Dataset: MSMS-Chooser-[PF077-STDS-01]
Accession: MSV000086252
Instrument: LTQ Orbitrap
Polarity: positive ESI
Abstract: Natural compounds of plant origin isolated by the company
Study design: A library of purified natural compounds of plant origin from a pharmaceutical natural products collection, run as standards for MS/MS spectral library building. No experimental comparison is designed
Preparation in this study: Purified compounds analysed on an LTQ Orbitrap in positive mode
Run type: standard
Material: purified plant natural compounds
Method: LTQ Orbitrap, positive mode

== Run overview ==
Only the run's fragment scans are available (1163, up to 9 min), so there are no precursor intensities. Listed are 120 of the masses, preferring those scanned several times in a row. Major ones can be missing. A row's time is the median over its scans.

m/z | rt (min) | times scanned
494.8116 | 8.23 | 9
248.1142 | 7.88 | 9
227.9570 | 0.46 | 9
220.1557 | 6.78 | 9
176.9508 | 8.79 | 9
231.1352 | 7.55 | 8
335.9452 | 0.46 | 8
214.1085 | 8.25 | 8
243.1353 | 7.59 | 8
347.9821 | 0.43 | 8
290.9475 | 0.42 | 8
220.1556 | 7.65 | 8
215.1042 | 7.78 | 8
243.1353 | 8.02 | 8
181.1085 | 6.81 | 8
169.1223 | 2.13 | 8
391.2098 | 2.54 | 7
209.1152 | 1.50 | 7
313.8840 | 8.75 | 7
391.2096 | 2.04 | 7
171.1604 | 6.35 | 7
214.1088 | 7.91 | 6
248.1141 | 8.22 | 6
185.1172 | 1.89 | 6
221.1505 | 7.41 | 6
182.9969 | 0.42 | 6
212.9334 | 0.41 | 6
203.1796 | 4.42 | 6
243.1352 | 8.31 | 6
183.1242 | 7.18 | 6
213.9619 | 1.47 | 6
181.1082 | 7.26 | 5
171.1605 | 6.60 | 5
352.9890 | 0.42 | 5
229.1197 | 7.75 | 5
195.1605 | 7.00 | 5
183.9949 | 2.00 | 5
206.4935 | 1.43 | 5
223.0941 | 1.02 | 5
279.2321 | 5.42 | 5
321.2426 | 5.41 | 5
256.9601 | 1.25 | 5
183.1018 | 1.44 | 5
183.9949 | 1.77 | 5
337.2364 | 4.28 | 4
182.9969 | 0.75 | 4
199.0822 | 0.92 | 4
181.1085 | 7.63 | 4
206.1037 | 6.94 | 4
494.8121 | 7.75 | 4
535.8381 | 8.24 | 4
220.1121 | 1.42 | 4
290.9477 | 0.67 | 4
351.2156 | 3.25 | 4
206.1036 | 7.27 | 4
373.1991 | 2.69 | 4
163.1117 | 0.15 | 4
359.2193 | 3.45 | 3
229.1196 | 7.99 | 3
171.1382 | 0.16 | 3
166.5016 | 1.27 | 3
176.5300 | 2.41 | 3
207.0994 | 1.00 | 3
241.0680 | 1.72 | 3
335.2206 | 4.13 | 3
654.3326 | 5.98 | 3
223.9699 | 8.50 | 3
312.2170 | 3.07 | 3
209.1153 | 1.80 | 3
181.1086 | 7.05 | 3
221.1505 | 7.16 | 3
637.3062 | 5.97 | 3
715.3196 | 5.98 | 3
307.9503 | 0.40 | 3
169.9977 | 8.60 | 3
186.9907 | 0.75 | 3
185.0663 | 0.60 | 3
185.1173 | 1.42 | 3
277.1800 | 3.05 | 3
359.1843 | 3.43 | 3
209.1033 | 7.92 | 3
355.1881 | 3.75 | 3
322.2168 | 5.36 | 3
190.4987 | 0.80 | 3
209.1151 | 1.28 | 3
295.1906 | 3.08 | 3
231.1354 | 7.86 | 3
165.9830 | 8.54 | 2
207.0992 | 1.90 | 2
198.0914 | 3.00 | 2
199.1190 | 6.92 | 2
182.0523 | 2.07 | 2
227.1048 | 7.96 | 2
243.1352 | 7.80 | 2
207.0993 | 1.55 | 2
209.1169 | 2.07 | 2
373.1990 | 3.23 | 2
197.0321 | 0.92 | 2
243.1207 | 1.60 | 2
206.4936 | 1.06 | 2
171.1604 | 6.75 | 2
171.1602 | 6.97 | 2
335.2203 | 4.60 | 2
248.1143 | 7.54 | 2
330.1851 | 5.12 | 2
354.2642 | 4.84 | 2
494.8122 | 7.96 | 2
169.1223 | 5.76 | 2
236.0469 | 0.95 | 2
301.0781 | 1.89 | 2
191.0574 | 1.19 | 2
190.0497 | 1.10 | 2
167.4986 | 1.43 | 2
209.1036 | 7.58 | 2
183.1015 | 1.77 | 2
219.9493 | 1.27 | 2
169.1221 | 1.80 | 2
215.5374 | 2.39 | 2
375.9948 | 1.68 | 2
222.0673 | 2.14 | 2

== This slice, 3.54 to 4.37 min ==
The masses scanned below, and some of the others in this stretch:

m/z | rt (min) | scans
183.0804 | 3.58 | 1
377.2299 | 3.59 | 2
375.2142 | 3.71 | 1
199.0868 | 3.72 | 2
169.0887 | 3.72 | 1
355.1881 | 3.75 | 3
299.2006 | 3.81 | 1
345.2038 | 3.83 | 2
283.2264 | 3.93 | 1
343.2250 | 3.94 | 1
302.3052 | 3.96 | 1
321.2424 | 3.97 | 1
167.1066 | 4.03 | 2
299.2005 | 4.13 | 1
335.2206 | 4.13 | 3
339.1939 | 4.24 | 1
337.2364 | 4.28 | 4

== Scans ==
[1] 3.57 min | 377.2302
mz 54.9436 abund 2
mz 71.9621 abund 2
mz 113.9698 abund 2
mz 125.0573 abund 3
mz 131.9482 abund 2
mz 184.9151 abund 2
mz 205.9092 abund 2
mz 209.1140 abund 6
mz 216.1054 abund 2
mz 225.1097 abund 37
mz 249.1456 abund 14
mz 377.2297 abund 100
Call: Ion formula probably C20H34NaO5+.
Annotated peaks:
  m/z 125.0573 C5H10NaO2+
  m/z 209.1140 C10H18NaO3+
  m/z 225.1097 C10H18NaO4+
  m/z 249.1456 C13H22NaO3+
  m/z 377.2297 C20H34NaO5+ precursor

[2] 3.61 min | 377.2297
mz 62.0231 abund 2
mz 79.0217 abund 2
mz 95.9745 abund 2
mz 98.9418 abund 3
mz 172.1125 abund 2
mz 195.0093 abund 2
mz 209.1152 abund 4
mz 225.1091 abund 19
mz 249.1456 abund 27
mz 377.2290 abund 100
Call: Ion formula probably C20H34NaO5+.
Annotated peaks:
  m/z 225.1091 C10H18NaO4+
  m/z 249.1456 C13H22NaO3+
  m/z 377.2290 C20H34NaO5+ precursor

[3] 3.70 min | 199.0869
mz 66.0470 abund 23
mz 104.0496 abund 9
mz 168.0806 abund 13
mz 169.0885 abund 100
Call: Tentatively N-Nitrosodiphenylamine, O=NN(c1ccccc1)c1ccccc1 (C12H10N2O, [M+H]+).

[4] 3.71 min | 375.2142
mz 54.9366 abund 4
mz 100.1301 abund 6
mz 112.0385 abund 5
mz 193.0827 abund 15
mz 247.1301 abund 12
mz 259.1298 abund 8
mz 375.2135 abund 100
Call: Ion formula probably C20H32NaO5+.
Annotated peaks:
  m/z 193.0827 C9H14NaO3+
  m/z 247.1301 C13H20NaO3+
  m/z 259.1298 C14H20NaO3+
  m/z 375.2135 C20H32NaO5+ precursor

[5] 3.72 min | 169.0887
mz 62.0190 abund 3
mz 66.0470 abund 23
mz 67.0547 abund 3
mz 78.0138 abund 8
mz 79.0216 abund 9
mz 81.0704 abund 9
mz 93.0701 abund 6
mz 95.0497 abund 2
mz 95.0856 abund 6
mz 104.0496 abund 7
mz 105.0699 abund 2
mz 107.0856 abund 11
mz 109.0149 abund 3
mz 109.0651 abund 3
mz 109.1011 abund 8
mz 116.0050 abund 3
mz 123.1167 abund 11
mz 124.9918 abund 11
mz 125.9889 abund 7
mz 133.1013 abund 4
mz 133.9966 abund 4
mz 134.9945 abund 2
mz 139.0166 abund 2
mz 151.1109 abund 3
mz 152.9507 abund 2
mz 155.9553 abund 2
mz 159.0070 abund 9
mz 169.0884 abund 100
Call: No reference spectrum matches. No formula scored well. Small ions: 104.0496 C7H6N+.

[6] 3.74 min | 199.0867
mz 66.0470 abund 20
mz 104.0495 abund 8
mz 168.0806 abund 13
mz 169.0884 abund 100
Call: Tentatively N-Nitrosodiphenylamine, O=NN(c1ccccc1)c1ccccc1 (C12H10N2O, [M+H]+).

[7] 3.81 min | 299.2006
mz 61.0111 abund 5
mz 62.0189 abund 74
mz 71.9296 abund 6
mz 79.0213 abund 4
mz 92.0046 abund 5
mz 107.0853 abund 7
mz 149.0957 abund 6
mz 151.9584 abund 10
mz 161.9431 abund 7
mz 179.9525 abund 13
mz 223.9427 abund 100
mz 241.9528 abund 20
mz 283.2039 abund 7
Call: Ion formula probably C20H27O2+. The call may need more than this one scan. Some main peaks are unassigned, so the spectrum may be mixed.

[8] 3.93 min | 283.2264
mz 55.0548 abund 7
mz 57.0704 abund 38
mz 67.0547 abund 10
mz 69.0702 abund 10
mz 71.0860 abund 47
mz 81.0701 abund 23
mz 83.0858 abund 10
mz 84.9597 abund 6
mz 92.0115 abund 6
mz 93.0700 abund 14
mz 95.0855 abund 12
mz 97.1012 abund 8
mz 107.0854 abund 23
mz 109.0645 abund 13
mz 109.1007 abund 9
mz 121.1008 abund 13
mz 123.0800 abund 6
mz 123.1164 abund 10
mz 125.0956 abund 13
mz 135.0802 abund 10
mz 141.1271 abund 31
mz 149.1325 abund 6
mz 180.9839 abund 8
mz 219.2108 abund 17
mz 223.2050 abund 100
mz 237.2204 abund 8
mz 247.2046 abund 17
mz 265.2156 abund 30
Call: The ion is C17H31O3+.
Annotated peaks:
  m/z 55.0548 C4H7+
  m/z 57.0704 C4H9+
  m/z 67.0547 C5H7+
  m/z 69.0702 C5H9+
  m/z 71.0860 C5H11+
  m/z 81.0701 C6H9+
  m/z 83.0858 C6H11+
  m/z 93.0700 C7H9+
  m/z 95.0855 C7H11+
  m/z 97.1012 C7H13+
  m/z 107.0854 C8H11+
  m/z 109.0645 C7H9O+
  m/z 109.1007 C8H13+
  m/z 121.1008 C9H13+
  m/z 123.0800 C8H11O+
  m/z 123.1164 C9H15+
  m/z 125.0956 C8H13O+
  m/z 135.0802 C9H11O+
  m/z 141.1271 C9H17O+
  m/z 149.1325 C11H17+
  m/z 219.2108 C16H27+ (CH2O2 + H2O lost)
  m/z 223.2050 C15H27O+ (C2H4O2 lost)
  m/z 237.2204 C16H29O+ (CH2O2 lost)
  m/z 247.2046 C17H27O+ (2 H2O lost)
  m/z 265.2156 C17H29O2+ (H2O lost)

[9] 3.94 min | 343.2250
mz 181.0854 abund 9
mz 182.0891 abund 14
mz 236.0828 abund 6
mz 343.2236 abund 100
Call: The ion is C20H32NaO3+. Another ion of the same compound would help confirm this.

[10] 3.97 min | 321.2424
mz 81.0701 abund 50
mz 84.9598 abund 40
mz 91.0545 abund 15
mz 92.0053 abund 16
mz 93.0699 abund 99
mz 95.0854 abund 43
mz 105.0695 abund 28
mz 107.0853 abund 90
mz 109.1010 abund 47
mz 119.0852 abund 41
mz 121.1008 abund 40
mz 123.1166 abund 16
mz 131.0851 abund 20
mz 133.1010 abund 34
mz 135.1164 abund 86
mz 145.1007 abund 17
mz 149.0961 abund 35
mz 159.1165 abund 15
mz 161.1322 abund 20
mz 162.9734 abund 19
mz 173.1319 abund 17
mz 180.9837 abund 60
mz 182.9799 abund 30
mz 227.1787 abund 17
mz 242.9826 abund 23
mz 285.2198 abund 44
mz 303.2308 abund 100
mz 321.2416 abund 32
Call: The ion is C20H33O3+.
Annotated peaks:
  m/z 81.0701 C6H9+
  m/z 91.0545 C7H7+
  m/z 93.0699 C7H9+
  m/z 95.0854 C7H11+
  m/z 105.0695 C8H9+
  m/z 107.0853 C8H11+
  m/z 109.1010 C8H13+
  m/z 119.0852 C9H11+
  m/z 121.1008 C9H13+
  m/z 123.1166 C9H15+
  m/z 131.0851 C10H11+
  m/z 133.1010 C10H13+
  m/z 135.1164 C10H15+
  m/z 145.1007 C11H13+
  m/z 149.0961 C10H13O+
  m/z 159.1165 C12H15+
  m/z 161.1322 C12H17+
  m/z 173.1319 C13H17+
  m/z 227.1787 C17H23+
  m/z 285.2198 C20H29O+ (2 H2O lost)
  m/z 303.2308 C20H31O2+ (H2O lost)
  m/z 321.2416 C20H33O3+ precursor

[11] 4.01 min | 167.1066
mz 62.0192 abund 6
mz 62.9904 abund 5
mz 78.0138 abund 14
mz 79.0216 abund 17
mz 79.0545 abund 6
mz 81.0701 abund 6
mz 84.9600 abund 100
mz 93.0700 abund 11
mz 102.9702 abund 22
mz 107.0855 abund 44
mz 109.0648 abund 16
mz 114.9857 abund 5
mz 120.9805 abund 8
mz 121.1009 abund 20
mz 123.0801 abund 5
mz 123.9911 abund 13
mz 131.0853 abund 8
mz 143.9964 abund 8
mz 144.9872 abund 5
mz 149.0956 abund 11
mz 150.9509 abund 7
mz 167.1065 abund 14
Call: Likely formula C10H14O2 ([M+H]+, ion C10H15O2+). Some main peaks are unassigned, so the spectrum may be mixed.

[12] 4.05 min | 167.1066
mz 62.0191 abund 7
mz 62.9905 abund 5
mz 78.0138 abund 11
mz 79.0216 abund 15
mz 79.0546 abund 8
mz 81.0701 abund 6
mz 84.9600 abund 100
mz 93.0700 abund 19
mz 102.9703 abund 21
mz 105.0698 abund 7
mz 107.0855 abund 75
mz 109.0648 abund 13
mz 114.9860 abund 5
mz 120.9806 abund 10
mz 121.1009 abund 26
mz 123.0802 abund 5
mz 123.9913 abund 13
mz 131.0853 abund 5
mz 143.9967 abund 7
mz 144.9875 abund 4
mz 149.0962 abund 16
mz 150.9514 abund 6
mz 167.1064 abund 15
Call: The ion is C10H15O2+. This scan alone may not settle the call. Some main peaks are unassigned, so the spectrum may be mixed.

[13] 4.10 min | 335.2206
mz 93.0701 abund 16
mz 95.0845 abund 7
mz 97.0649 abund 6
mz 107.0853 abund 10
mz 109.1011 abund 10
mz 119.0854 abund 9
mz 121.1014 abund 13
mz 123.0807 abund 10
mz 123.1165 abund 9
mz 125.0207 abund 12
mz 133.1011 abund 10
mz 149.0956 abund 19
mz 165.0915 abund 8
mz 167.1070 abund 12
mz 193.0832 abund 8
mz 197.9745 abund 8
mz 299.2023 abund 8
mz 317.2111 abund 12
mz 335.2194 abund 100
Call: The ion is C20H31O4+.
Annotated peaks:
  m/z 93.0701 C7H9+
  m/z 95.0845 C7H11+
  m/z 97.0649 C6H9O+
  m/z 107.0853 C8H11+
  m/z 109.1011 C8H13+
  m/z 119.0854 C9H11+
  m/z 121.1014 C9H13+
  m/z 123.0807 C8H11O+
  m/z 123.1165 C9H15+
  m/z 133.1011 C10H13+
  m/z 149.0956 C10H13O+
  m/z 165.0915 C10H13O2+
  m/z 167.1070 C10H15O2+
  m/z 299.2023 C20H27O2+ (2 H2O lost)
  m/z 317.2111 C20H29O3+ (H2O lost)
  m/z 335.2194 C20H31O4+ precursor

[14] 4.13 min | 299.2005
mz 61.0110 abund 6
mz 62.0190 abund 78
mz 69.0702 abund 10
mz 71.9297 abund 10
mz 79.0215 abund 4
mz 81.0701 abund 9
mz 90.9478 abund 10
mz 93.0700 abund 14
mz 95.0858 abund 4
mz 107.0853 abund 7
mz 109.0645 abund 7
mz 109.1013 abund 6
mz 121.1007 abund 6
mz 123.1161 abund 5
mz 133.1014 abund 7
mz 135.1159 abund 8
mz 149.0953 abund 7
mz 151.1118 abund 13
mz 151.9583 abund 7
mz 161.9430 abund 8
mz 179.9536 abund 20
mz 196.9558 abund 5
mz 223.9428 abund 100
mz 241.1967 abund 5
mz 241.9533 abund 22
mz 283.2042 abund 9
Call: Ion formula probably C20H27O2+. The call may need more than this one scan. Some main peaks are unassigned, so the spectrum may be mixed.

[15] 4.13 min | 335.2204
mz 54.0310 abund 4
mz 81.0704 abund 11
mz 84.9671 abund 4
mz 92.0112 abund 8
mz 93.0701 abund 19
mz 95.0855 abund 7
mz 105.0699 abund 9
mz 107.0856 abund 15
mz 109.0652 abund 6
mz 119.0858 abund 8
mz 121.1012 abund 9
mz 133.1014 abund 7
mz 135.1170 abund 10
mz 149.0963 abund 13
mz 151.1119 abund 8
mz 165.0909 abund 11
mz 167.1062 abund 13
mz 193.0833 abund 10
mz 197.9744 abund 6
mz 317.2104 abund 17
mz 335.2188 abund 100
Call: Likely formula C20H30O4 ([M+H]+, ion C20H31O4+).
Annotated peaks:
  m/z 81.0704 C6H9+
  m/z 93.0701 C7H9+
  m/z 95.0855 C7H11+
  m/z 105.0699 C8H9+
  m/z 107.0856 C8H11+
  m/z 109.0652 C7H9O+
  m/z 119.0858 C9H11+
  m/z 121.1012 C9H13+
  m/z 133.1014 C10H13+
  m/z 135.1170 C10H15+
  m/z 149.0963 C10H13O+
  m/z 151.1119 C10H15O+
  m/z 165.0909 C10H13O2+
  m/z 167.1062 C10H15O2+
  m/z 317.2104 C20H29O3+ (H2O lost)
  m/z 335.2188 C20H31O4+ precursor

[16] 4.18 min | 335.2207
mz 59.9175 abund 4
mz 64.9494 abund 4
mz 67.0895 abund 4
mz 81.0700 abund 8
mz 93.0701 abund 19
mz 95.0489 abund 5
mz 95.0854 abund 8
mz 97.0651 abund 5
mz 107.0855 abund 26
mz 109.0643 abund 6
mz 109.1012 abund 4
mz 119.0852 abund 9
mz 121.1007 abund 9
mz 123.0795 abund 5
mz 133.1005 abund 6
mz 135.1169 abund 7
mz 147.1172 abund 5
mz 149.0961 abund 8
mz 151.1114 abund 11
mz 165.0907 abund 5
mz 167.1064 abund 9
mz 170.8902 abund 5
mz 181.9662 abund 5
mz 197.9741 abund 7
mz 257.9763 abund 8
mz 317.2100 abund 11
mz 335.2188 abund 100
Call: Likely formula C20H30O4 ([M+H]+, ion C20H31O4+).
Annotated peaks:
  m/z 81.0700 C6H9+
  m/z 93.0701 C7H9+
  m/z 95.0489 C6H7O+
  m/z 95.0854 C7H11+
  m/z 97.0651 C6H9O+
  m/z 107.0855 C8H11+
  m/z 109.0643 C7H9O+
  m/z 109.1012 C8H13+
  m/z 119.0852 C9H11+
  m/z 121.1007 C9H13+
  m/z 123.0795 C8H11O+
  m/z 133.1005 C10H13+
  m/z 135.1169 C10H15+
  m/z 147.1172 C11H15+
  m/z 149.0961 C10H13O+
  m/z 151.1114 C10H15O+
  m/z 165.0907 C10H13O2+
  m/z 167.1064 C10H15O2+
  m/z 317.2100 C20H29O3+ (H2O lost)
  m/z 335.2188 C20H31O4+ precursor

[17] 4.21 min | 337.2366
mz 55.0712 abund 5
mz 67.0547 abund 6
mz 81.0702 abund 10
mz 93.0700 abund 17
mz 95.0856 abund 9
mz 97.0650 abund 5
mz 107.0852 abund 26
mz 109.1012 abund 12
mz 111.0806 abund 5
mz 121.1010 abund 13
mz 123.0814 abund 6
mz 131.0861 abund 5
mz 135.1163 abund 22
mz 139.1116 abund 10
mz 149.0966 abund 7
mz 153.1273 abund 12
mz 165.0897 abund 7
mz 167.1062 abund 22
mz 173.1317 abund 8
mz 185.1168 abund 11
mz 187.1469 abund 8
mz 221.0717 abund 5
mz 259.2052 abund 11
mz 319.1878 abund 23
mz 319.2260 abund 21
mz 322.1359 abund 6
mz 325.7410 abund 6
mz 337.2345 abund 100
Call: Likely formula C20H32O4 ([M+H]+, ion C20H33O4+).
Annotated peaks:
  m/z 67.0547 C5H7+
  m/z 81.0702 C6H9+
  m/z 93.0700 C7H9+
  m/z 95.0856 C7H11+
  m/z 97.0650 C6H9O+
  m/z 107.0852 C8H11+
  m/z 109.1012 C8H13+
  m/z 111.0806 C7H11O+
  m/z 121.1010 C9H13+
  m/z 123.0814 C8H11O+
  m/z 131.0861 C10H11+
  m/z 135.1163 C10H15+
  m/z 139.1116 C9H15O+
  m/z 149.0966 C10H13O+
  m/z 153.1273 C10H17O+
  m/z 165.0897 C10H13O2+
  m/z 167.1062 C10H15O2+
  m/z 173.1317 C13H17+
  m/z 185.1168 C10H17O3+
  m/z 187.1469 C14H19+
  m/z 259.2052 C18H27O+ (C2H6O3 lost)
  m/z 319.2260 C20H31O3+ (H2O lost)
  m/z 337.2345 C20H33O4+ precursor

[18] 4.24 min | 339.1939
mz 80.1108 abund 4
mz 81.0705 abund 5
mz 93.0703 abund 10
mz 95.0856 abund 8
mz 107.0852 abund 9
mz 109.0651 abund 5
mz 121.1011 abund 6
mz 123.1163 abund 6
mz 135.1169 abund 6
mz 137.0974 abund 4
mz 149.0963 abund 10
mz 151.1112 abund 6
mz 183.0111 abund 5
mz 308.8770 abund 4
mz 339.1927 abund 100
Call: Ion formula probably C20H28NaO3+. The call may need more than this one scan.
Annotated peaks:
  m/z 81.0705 C6H9+
  m/z 93.0703 C7H9+
  m/z 95.0856 C7H11+
  m/z 107.0852 C8H11+
  m/z 109.0651 C7H9O+
  m/z 121.1011 C9H13+
  m/z 123.1163 C9H15+
  m/z 135.1169 C10H15+
  m/z 137.0974 C9H13O+
  m/z 149.0963 C10H13O+
  m/z 151.1112 C10H15O+
  m/z 339.1927 C20H28NaO3+ precursor

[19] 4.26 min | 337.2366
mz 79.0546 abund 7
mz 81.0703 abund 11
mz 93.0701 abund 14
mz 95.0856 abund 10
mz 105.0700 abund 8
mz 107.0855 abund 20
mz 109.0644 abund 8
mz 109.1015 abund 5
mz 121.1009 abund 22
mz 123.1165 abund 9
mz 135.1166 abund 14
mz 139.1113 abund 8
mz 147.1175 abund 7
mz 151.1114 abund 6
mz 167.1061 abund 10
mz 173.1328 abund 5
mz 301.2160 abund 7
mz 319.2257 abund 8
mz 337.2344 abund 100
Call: The ion is C20H33O4+.
Annotated peaks:
  m/z 79.0546 C6H7+
  m/z 81.0703 C6H9+
  m/z 93.0701 C7H9+
  m/z 95.0856 C7H11+
  m/z 105.0700 C8H9+
  m/z 107.0855 C8H11+
  m/z 109.0644 C7H9O+
  m/z 109.1015 C8H13+
  m/z 121.1009 C9H13+
  m/z 123.1165 C9H15+
  m/z 135.1166 C10H15+
  m/z 139.1113 C9H15O+
  m/z 147.1175 C11H15+
  m/z 151.1114 C10H15O+
  m/z 167.1061 C10H15O2+
  m/z 173.1328 C13H17+
  m/z 301.2160 C20H29O2+ (2 H2O lost)
  m/z 319.2257 C20H31O3+ (H2O lost)
  m/z 337.2344 C20H33O4+ precursor

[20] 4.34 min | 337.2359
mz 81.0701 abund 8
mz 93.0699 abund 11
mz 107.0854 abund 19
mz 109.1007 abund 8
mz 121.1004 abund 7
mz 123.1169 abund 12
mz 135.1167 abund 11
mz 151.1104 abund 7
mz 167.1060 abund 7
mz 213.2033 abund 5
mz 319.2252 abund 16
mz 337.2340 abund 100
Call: Ion formula probably C20H33O4+.
Annotated peaks:
  m/z 81.0701 C6H9+
  m/z 93.0699 C7H9+
  m/z 107.0854 C8H11+
  m/z 109.1007 C8H13+
  m/z 121.1004 C9H13+
  m/z 123.1169 C9H15+
  m/z 135.1167 C10H15+
  m/z 151.1104 C10H15O+
  m/z 167.1060 C10H15O2+
  m/z 319.2252 C20H31O3+ (H2O lost)
  m/z 337.2340 C20H33O4+ precursor

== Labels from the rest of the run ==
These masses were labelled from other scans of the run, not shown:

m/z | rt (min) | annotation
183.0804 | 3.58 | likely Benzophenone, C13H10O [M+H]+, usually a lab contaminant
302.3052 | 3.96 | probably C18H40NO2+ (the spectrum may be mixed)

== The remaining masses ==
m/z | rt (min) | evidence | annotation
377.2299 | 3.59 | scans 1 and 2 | tentatively C20H34NaO5+
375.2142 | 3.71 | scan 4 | tentatively C20H32NaO5+
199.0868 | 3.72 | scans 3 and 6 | tentatively N-Nitrosodiphenylamine, C12H10N2O [M+H]+
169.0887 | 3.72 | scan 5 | not assigned
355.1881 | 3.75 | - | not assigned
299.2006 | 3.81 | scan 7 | tentatively C20H27O2+ (the spectrum may be mixed)
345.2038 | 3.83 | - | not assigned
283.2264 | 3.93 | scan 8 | C17H31O3+
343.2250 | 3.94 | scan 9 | probably C20H32NaO3+
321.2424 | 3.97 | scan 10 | C20H33O3+
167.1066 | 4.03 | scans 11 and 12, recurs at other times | probably C10H14O2 [M+H]+ (the spectrum may be mixed) (perhaps background, or a peak's tail)
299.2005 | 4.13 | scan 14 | tentatively C20H27O2+ (the spectrum may be mixed)
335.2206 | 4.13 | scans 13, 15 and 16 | probably C20H30O4 [M+H]+
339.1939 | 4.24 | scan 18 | tentatively C20H28NaO3+
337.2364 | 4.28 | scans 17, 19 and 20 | probably C20H32O4 [M+H]+